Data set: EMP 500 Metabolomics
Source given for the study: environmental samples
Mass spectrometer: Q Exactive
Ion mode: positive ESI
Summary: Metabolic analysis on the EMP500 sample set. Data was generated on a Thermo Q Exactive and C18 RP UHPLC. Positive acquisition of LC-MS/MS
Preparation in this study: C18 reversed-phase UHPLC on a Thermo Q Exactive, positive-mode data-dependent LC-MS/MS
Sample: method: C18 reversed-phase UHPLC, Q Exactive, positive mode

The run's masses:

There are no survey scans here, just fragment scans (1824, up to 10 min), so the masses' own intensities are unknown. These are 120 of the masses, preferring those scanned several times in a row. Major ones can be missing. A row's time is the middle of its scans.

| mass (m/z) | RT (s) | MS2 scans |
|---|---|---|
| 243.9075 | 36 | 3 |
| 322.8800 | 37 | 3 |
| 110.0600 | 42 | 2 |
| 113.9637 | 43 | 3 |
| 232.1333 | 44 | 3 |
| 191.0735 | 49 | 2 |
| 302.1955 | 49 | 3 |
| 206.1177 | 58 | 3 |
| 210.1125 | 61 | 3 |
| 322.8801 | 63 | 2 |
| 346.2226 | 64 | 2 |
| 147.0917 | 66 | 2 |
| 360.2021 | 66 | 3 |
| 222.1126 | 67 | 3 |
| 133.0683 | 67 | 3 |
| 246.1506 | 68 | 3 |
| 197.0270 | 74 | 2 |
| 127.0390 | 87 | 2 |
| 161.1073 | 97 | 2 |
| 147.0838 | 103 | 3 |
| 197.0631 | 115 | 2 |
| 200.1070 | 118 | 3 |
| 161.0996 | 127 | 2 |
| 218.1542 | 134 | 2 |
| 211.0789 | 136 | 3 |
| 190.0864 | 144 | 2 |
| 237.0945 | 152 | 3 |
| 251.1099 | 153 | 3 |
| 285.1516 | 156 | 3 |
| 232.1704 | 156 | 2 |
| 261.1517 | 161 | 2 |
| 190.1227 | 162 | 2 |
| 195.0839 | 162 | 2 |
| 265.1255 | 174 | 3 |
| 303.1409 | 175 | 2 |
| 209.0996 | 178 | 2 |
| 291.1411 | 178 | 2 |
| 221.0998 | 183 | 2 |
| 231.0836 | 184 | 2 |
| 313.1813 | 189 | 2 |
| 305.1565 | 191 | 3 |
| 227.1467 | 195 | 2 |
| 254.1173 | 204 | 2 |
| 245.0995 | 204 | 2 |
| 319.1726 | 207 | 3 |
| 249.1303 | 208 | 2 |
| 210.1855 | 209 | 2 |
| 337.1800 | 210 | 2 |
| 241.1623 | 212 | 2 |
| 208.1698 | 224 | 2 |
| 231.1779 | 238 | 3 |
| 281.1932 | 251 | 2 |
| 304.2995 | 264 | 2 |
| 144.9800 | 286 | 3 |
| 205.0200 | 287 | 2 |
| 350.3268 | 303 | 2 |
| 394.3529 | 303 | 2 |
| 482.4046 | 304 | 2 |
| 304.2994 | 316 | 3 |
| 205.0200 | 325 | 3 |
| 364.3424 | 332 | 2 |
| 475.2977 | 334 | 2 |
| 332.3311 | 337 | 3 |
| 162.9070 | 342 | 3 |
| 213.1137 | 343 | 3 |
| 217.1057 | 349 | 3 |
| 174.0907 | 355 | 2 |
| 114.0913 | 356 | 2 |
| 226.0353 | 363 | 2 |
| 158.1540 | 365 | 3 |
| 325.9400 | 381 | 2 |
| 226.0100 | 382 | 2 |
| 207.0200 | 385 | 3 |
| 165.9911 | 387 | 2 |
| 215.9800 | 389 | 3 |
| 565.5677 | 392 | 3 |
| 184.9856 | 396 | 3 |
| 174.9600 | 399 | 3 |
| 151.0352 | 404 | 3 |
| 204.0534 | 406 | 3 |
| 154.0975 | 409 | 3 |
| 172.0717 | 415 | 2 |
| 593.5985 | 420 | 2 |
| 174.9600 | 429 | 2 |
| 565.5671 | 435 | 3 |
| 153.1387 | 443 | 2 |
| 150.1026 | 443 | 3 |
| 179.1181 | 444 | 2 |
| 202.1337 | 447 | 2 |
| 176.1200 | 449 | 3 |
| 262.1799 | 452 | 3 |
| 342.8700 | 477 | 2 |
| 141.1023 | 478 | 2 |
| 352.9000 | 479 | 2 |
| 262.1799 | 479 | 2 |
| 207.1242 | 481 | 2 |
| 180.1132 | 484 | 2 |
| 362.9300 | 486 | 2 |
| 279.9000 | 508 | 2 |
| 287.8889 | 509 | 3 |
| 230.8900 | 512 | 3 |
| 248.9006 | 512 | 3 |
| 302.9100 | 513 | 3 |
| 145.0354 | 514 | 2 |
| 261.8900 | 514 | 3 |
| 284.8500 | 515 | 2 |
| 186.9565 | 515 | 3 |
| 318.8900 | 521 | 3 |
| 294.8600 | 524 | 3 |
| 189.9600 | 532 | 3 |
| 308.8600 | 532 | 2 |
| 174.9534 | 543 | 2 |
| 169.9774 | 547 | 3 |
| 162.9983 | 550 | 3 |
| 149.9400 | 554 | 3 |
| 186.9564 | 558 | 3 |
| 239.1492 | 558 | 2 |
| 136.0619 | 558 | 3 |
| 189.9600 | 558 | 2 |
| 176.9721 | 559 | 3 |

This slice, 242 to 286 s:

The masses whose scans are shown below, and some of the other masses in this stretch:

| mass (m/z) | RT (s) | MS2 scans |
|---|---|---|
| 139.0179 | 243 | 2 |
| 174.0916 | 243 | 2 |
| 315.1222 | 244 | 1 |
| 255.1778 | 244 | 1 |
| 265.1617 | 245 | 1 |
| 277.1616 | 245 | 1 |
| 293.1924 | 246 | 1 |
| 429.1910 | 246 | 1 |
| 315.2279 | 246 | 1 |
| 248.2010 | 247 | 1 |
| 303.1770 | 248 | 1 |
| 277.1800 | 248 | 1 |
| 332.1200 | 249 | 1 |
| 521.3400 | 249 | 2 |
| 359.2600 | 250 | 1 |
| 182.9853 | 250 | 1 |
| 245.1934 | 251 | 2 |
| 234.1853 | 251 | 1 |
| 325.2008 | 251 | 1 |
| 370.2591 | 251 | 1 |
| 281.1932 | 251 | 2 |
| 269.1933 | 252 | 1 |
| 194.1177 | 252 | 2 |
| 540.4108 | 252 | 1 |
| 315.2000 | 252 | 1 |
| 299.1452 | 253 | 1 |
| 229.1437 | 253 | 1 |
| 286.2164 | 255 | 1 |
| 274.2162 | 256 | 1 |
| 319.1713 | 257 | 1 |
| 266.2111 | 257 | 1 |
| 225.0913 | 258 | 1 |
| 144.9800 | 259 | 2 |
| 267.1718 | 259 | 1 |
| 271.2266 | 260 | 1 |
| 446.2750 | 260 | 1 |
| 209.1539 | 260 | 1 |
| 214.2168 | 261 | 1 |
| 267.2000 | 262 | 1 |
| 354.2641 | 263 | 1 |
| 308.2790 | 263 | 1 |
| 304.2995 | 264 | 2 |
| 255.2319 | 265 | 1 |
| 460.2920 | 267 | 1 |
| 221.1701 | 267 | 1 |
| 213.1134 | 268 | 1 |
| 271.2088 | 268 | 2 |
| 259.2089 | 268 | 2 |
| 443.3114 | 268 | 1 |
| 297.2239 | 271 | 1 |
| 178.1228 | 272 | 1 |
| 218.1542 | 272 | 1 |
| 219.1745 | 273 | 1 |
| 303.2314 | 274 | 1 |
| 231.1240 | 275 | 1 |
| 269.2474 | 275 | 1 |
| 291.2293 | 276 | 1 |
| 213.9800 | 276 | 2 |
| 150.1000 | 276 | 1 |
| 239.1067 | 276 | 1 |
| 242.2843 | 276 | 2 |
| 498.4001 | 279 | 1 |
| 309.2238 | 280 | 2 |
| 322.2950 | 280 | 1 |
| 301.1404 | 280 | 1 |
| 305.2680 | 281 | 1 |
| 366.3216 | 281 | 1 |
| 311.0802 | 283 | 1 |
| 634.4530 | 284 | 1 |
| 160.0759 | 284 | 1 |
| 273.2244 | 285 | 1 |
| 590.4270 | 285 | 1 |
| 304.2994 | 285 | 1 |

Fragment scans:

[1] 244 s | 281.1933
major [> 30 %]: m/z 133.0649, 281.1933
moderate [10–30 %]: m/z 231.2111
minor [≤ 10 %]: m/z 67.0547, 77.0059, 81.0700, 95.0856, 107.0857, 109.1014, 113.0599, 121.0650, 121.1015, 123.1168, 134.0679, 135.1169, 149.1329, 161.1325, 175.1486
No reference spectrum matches. Tentative formulas, best first: C17H29OS+ 0.27. Low-mass fragments fit 149.1329 C11H17+, 135.1169 C10H15+, 123.1168 C9H15+, 121.1015 C9H13+, 109.1014 C8H13+, 95.0856 C7H11+.

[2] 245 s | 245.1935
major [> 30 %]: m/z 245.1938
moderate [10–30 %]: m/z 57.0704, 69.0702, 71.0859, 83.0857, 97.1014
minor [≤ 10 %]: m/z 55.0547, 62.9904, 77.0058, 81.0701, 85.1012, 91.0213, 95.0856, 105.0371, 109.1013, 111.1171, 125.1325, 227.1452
Ion C14H29OS+, likely [M+H]+ of C14H28OS; structure open. Confidence 0.80.
Peaks: 245.1938 C14H29OS+ precursor; 125.1325 C9H17+; 111.1171 C8H15+; 109.1013 C8H13+; 105.0371 C4H9OS+; 97.1014 C7H13+; 95.0856 C7H11+; 91.0213 C3H7OS+; 85.1012 C6H13+; 83.0857 C6H11+; 81.0701 C6H9+; 77.0058 C2H5OS+; 71.0859 C5H11+; 69.0702 C5H9+; 62.9904 CH3OS+; 57.0704 C4H9+; 55.0547 C4H7+

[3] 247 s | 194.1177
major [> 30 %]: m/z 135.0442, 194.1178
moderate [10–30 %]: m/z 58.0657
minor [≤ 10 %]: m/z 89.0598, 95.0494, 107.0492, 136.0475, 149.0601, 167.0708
Ion C11H16NO2+, likely [M]+ of C11H16NO2; structure open. Confidence 0.88.
Possible structures for C11H16NO2 [M]+ (probability): 57% (4-carboxyphenyl)methyl-trimethylazanium, C[N+](C)(C)Cc1ccc(C(=O)O)cc1; 6% (3-carboxyphenyl)methyl-trimethylazanium, C[N+](C)(C)Cc1cccc(C(=O)O)c1; 37% not listed
Peaks: 194.1178 C11H16NO2+ precursor; 135.0442 C8H7O2+ (C3H9N lost); 107.0492 C7H7O+ (C4H9NO lost); 58.0657 C3H8N+

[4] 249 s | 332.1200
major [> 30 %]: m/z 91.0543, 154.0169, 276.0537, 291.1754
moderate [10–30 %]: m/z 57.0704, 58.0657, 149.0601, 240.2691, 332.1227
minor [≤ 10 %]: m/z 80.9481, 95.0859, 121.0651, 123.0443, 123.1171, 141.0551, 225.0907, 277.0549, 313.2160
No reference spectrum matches. No formula scored well. Low-mass fragments fit 123.1171 C9H15+, 123.0443 C7H7O2+, 121.0651 C8H9O+, 95.0859 C7H11+, 91.0543 C7H7+, 58.0657 C3H8N+, 57.0704 C4H9+.

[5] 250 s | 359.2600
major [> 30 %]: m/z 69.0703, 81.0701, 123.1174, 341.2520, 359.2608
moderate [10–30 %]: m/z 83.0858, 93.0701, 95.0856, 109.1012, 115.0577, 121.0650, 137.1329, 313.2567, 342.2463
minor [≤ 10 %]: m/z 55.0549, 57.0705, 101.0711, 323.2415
Best ion formula, uncertain: C23H35O3+. This scan alone may not settle the call. Confidence 0.83.
Peaks: 359.2608 C23H35O3+ precursor; 137.1329 C10H17+; 123.1174 C9H15+; 121.0650 C8H9O+; 109.1012 C8H13+; 95.0856 C7H11+; 93.0701 C7H9+; 83.0858 C6H11+; 81.0701 C6H9+; 69.0703 C5H9+; 57.0705 C4H9+; 55.0549 C4H7+

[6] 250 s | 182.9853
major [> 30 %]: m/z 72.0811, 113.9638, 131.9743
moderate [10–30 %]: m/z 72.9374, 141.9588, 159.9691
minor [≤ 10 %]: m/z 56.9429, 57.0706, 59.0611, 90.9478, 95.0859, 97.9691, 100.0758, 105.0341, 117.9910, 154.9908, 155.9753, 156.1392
Reads as iron adduct ion (FeC5H7N2O2+). Confidence 0.82.

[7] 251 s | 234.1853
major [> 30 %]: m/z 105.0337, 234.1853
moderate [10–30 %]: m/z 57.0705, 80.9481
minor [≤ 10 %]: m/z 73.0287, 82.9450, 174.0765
Ion formula C15H24NO+; adduct and structure open. Confidence 0.98. Likely class: Benzene and substituted derivatives. This scan alone may not settle the call.
Peaks: 234.1853 C15H24NO+ precursor; 105.0337 C7H5O+; 57.0705 C4H9+

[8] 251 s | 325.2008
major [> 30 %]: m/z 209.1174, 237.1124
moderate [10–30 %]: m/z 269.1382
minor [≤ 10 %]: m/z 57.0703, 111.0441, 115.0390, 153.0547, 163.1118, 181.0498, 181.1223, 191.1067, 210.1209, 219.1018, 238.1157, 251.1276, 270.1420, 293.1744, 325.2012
Ion C18H29O5+, likely [M+H]+ of C18H28O5; structure open. Confidence 0.84.
Peaks: 325.2012 C18H29O5+ precursor; 293.1744 C17H25O4+ (CH4O lost); 269.1382 C14H21O5+ (C4H8 lost); 237.1124 C13H17O4+ (C5H12O lost); 209.1174 C12H17O3+; 191.1067 C12H15O2+; 181.0498 C9H9O4+; 153.0547 C8H9O3+; 111.0441 C6H7O2+; 57.0703 C4H9+

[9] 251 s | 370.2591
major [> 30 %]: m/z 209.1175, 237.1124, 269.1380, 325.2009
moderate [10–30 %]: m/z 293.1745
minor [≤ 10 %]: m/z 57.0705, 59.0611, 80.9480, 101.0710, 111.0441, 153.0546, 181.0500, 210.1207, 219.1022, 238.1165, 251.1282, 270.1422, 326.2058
Best ion formula, uncertain: C20H36NO5+. Confidence 0.60.
Peaks: 325.2009 C18H29O5+ (C2H7N lost); 293.1745 C17H25O4+; 269.1380 C14H21O5+; 209.1175 C12H17O3+

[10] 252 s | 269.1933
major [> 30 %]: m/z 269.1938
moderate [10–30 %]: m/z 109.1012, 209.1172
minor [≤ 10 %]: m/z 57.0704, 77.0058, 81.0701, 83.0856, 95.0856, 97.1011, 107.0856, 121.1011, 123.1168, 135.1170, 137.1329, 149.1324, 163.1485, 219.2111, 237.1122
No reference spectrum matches. No formula scored well. Low-mass fragments fit 163.1485 C12H19+, 149.1324 C11H17+, 137.1329 C10H17+, 135.1170 C10H15+, 123.1168 C9H15+, 121.1011 C9H13+, 109.1012 C8H13+, 107.0856 C8H11+, 97.1011 C7H13+, 95.0856 C7H11+, 83.0856 C6H11+, 81.0701 C6H9+, 57.0704 C4H9+.

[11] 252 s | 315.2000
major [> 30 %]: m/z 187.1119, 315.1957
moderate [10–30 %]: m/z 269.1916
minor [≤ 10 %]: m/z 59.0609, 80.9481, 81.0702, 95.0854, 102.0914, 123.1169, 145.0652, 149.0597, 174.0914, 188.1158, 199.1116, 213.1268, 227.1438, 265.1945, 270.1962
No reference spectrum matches. No formula scored well. Low-mass fragments fit 123.1169 C9H15+, 59.0609 C2H7N2+.

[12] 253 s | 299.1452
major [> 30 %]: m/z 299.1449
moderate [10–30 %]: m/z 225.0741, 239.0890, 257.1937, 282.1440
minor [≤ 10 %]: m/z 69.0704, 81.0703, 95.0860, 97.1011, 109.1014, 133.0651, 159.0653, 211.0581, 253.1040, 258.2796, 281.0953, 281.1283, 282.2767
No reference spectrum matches. No formula scored well. Precursor loses C2H6O to 253.1040. Low-mass fragments fit 109.1014 C8H13+, 97.1011 C7H13+, 95.0860 C7H11+, 81.0703 C6H9+, 69.0704 C5H9+.

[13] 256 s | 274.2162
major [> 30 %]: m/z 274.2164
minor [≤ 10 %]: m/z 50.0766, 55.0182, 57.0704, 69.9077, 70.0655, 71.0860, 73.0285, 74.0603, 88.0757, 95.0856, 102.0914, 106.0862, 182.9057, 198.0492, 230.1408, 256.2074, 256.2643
Best ion formula, uncertain: C18H28NO+. Confidence 0.70.
Peaks: 274.2164 C18H28NO+ precursor; 256.2074 C18H26N+ (H2O lost); 102.0914 C5H12NO+; 95.0856 C7H11+; 88.0757 C4H10NO+; 74.0603 C3H8NO+; 71.0860 C5H11+; 70.0655 C4H8N+; 57.0704 C4H9+; 55.0182 C3H3O+

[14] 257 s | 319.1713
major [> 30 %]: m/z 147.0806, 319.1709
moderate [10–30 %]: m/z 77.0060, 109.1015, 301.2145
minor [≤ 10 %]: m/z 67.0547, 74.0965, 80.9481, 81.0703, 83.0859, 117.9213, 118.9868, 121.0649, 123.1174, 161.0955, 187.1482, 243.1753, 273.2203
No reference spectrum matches. No formula scored well. Low-mass fragments fit 123.1174 C9H15+, 109.1015 C8H13+, 83.0859 C6H11+, 81.0703 C6H9+, 74.0965 C4H12N+, 67.0547 C5H7+.

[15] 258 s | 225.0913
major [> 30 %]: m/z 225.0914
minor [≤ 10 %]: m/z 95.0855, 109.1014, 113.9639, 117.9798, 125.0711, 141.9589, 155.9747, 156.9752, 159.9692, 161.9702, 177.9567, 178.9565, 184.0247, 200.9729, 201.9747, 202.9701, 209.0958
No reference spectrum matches. No formula scored well.

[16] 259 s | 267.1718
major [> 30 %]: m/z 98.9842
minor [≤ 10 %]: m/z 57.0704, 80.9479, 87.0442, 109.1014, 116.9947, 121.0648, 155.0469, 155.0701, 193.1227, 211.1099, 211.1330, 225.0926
[M+H]+ of C12H27O4P: Tributyl phosphate, CCCCOP(=O)(OCCCC)OCCCC. Confidence 0.92. Likely class: Organic phosphoric acids and derivatives.
Possible structures for C12H27O4P [M+H]+ (probability): 92% Tributyl phosphate, CCCCOP(=O)(OCCCC)OCCCC; 8% not listed
Peaks: 155.0469 C4H12O4P+; 98.9842 H4O4P+

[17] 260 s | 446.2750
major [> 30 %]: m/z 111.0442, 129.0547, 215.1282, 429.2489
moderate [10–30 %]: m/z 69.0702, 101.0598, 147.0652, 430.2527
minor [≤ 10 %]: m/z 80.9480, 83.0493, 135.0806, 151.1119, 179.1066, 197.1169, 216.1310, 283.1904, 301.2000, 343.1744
Ion formula C22H40NO8+; adduct and structure open. Confidence 1.00.
Peaks: 429.2489 C22H37O8+ (NH3 lost); 301.2000 C16H29O5+; 283.1904 C16H27O4+; 215.1282 C11H19O4+; 197.1169 C11H17O3+; 179.1066 C11H15O2+; 147.0652 C6H11O4+; 129.0547 C6H9O3+; 111.0442 C6H7O2+; 101.0598 C5H9O2+; 83.0493 C5H7O+; 69.0702 C5H9+

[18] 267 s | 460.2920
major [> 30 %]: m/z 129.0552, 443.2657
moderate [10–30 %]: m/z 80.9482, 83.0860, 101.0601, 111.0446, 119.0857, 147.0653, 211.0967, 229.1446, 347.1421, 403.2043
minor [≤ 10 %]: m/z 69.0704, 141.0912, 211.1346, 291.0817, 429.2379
Ion C23H42NO8+, likely [M+NH4]+ of C23H38O8; structure open. Confidence 0.92.
Possible structures for C23H38O8 [M+NH4]+ (probability): 26% CC1(C)COC(=O)CCCCC(=O)OCCCCCCOC(=O)CCCCC(=O)OC1; 12% CC1(C)CCOC(=O)CCCCC(=O)OCC(C)(C)COC(=O)CCCCC(=O)OC1 (in silico); 62% not listed
Peaks: 443.2657 C23H39O8+ (NH3 lost); 229.1446 C12H21O4+; 211.0967 C11H15O4+; 147.0653 C6H11O4+; 141.0912 C8H13O2+; 129.0552 C6H9O3+; 119.0857 C9H11+; 111.0446 C6H7O2+; 101.0601 C5H9O2+; 83.0860 C6H11+; 69.0704 C5H9+

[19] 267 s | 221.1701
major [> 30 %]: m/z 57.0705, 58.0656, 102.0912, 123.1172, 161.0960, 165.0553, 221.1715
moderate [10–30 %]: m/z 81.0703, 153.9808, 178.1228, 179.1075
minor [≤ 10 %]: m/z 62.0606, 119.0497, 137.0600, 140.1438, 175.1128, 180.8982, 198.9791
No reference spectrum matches. No formula scored well. Low-mass fragments fit 62.0606 C2H8NO+, 58.0656 C3H8N+, 57.0705 C4H9+.

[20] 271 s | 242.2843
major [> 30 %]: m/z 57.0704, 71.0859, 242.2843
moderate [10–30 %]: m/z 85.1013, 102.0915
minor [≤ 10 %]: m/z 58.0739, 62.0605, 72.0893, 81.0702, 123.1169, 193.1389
Ion formula C16H36N+; adduct and structure open. Confidence 1.00.
Peaks: 242.2843 C16H36N+ precursor; 85.1013 C6H13+; 71.0859 C5H11+; 57.0704 C4H9+

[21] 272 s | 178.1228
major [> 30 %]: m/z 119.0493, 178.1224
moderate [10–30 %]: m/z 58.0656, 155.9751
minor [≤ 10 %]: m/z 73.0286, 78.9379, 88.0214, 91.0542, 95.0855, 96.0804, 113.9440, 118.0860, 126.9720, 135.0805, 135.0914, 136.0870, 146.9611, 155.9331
Ion formula C11H16NO+; adduct and structure open. Confidence 1.00.
Possible structures for C11H16NO [M]+ (probability): 40% trimethyl(phenacyl)azanium, C[N+](C)(C)CC(=O)c1ccccc1; 14% (2-formylphenyl)methyl-trimethylazanium, C[N+](C)(C)Cc1ccccc1C=O; 10% (3-formylphenyl)methyl-trimethylazanium, C[N+](C)(C)Cc1cccc(C=O)c1; 3% (4-formylphenyl)methyl-trimethylazanium, C[N+](C)(C)Cc1ccc(C=O)cc1; 33% not listed
Peaks: 178.1224 C11H16NO+ precursor; 135.0805 C9H11O+ (C2H5N lost); 119.0493 C8H7O+ (C3H9N lost); 96.0804 C6H10N+ (C5H6O lost); 95.0855 C7H11+ (C4H5NO lost); 91.0542 C7H7+ (C4H9NO lost); 58.0656 C3H8N+

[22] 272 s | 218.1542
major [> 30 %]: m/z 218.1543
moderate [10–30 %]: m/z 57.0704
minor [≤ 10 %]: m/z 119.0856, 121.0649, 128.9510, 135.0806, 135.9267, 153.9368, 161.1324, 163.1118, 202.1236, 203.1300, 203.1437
Ion formula C14H20NO+; adduct and structure open. Confidence 0.98.
Peaks: 218.1543 C14H20NO+ precursor; 203.1300 C13H17NO+•; 202.1236 C13H16NO+ (CH4 lost); 163.1118 C11H15O+ (C3H5N lost); 161.1324 C12H17+ (C2H3NO lost); 135.0806 C9H11O+ (C5H9N lost); 121.0649 C8H9O+ (C6H11N lost); 119.0856 C9H11+ (C5H9NO lost); 57.0704 C4H9+

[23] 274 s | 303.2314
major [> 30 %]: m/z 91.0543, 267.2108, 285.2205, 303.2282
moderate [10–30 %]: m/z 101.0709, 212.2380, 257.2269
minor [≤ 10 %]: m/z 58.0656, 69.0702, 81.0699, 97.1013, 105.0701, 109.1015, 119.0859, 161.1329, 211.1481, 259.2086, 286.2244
Ion formula C20H31O2+; adduct and structure open. Confidence 1.00.
Peaks: 285.2205 C20H29O+ (H2O lost); 267.2108 C20H27+ (2 H2O lost); 257.2269 C19H29+ (CH2O2 lost); 161.1329 C12H17+; 119.0859 C9H11+; 109.1015 C8H13+; 105.0701 C8H9+; 97.1013 C7H13+; 91.0543 C7H7+; 81.0699 C6H9+; 69.0702 C5H9+

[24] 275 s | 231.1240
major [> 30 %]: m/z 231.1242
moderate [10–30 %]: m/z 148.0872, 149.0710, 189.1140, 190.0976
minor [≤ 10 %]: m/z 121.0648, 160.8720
Ion formula C12H15N4O+; adduct and structure open. Confidence 1.00.
Peaks: 231.1242 C12H15N4O+ precursor; 190.0976 C10H12N3O+ (C2H3N lost); 189.1140 C10H13N4+ (C2H2O lost); 149.0710 C8H9N2O+ (C4H6N2 lost); 148.0872 C8H10N3+ (C4H5NO lost); 121.0648 C8H9O+

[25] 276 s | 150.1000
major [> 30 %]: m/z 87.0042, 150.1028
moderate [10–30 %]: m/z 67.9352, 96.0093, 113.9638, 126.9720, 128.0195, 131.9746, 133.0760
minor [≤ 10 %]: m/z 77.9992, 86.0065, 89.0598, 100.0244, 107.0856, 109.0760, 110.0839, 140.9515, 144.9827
Ion C8H12N3+, likely [M+H]+ of C8H11N3; structure open. Some main peaks are unassigned, so the spectrum may be mixed.

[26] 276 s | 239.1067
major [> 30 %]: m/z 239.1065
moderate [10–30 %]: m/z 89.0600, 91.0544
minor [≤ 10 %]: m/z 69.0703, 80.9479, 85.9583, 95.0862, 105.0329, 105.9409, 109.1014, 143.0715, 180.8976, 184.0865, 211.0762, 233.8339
Ion C16H15O2+, likely [M+H]+ of C16H14O2; structure open. Confidence 0.71.
Peaks: 239.1065 C16H15O2+ precursor; 211.0762 C14H11O2+ (C2H4 lost); 105.0329 C7H5O+; 91.0544 C7H7+; 69.0703 C5H9+

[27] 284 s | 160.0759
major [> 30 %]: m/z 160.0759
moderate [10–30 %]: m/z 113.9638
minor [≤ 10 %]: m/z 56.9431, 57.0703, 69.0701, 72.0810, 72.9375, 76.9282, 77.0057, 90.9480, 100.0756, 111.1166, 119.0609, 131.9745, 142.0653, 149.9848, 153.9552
Best ion formula, uncertain: C10H10NO+.

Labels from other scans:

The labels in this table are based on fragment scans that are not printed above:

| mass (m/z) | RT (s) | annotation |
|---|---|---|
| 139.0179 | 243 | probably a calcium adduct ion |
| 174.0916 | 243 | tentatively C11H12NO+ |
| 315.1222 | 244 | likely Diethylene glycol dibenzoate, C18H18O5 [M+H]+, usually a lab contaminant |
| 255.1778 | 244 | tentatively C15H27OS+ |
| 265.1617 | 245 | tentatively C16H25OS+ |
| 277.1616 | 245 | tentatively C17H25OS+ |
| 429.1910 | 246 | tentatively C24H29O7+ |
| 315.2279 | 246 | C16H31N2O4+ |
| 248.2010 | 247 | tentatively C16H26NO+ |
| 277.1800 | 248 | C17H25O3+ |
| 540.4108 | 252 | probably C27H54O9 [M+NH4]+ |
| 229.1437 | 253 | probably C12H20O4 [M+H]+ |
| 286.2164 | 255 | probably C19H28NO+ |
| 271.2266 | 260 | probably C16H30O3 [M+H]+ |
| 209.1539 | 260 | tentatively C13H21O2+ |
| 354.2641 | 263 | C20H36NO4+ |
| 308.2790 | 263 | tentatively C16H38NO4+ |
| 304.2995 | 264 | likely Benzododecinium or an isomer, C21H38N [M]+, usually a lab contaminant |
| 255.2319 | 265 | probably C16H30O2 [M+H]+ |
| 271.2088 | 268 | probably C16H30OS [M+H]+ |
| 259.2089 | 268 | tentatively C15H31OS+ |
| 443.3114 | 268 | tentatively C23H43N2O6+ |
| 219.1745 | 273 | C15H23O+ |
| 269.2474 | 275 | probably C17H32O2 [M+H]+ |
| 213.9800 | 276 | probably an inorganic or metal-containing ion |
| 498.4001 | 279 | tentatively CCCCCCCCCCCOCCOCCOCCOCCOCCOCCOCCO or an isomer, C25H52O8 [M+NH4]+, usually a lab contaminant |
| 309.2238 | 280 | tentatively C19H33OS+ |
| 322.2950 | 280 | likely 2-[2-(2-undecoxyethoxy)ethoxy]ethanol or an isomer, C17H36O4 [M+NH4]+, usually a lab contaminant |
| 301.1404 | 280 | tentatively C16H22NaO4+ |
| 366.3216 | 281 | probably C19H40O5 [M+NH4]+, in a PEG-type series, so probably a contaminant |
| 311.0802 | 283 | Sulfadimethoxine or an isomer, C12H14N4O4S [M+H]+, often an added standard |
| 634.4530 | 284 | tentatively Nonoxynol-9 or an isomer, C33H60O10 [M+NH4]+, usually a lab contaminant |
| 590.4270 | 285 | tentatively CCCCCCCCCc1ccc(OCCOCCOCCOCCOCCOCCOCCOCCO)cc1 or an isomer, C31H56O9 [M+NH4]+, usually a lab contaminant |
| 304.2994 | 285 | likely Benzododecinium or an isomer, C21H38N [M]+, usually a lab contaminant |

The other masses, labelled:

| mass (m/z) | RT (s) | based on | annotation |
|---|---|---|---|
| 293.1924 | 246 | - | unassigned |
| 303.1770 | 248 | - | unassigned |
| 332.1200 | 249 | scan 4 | unassigned |
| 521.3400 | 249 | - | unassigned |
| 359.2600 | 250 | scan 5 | tentatively C23H35O3+ |
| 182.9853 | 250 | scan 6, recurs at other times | probably an iron adduct ion (perhaps background, or a peak's tail) |
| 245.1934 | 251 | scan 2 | probably C14H28OS [M+H]+ |
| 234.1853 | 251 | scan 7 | probably C15H24NO+ |
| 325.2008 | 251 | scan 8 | probably C18H28O5 [M+H]+ |
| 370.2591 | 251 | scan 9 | tentatively C20H36NO5+ |
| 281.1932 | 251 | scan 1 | unassigned |
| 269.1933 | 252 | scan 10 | unassigned |
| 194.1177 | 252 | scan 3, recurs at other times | probably C11H16NO2 [M]+ (perhaps background, or a peak's tail) |
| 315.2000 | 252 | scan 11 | unassigned |
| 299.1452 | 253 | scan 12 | unassigned |
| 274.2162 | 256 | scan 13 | tentatively C18H28NO+ |
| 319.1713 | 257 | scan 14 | unassigned |
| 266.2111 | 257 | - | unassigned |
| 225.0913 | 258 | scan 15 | unassigned |
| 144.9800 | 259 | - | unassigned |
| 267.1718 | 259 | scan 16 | Tributyl phosphate, C12H27O4P [M+H]+, usually a lab contaminant |
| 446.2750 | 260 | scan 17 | C22H40NO8+ |
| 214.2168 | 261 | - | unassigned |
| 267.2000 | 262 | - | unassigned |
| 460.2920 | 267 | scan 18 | probably C23H38O8 [M+NH4]+ |
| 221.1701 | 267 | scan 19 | unassigned |
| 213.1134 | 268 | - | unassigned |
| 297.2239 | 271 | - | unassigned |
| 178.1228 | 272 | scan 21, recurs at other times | C11H16NO+ (perhaps background, or a peak's tail) |
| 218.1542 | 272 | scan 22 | C14H20NO+ |
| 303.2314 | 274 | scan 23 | C20H31O2+ |
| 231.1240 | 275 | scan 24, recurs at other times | C12H15N4O+ (perhaps background, or a peak's tail) |
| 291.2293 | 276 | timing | probably [M+Na]+ of the molecule that gives 269.2474 (C17H32O2) |
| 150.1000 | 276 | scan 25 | probably C8H11N3 [M+H]+ (the spectrum may be mixed) |
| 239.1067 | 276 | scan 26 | probably C16H14O2 [M+H]+ |
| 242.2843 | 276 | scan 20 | C16H36N+ |
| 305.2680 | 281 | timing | probably [M+H]+ of the molecule that gives 322.2950 (likely 2-[2-(2-undecoxyethoxy)ethoxy]ethanol or an isomer), usually a lab contaminant |
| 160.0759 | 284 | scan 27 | tentatively C10H10NO+ |
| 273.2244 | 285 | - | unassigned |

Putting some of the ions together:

- At 275 s, 2 masses probably come from one molecule, C17H32O2: 269.2474 [M+H]+ and 291.2293 [M+Na]+.
- At 280 s, 2 masses probably come from one molecule, likely 2-[2-(2-undecoxyethoxy)ethoxy]ethanol or an isomer (C17H36O4), usually a lab contaminant: 322.2950 [M+NH4]+ and 305.2680 [M+H]+.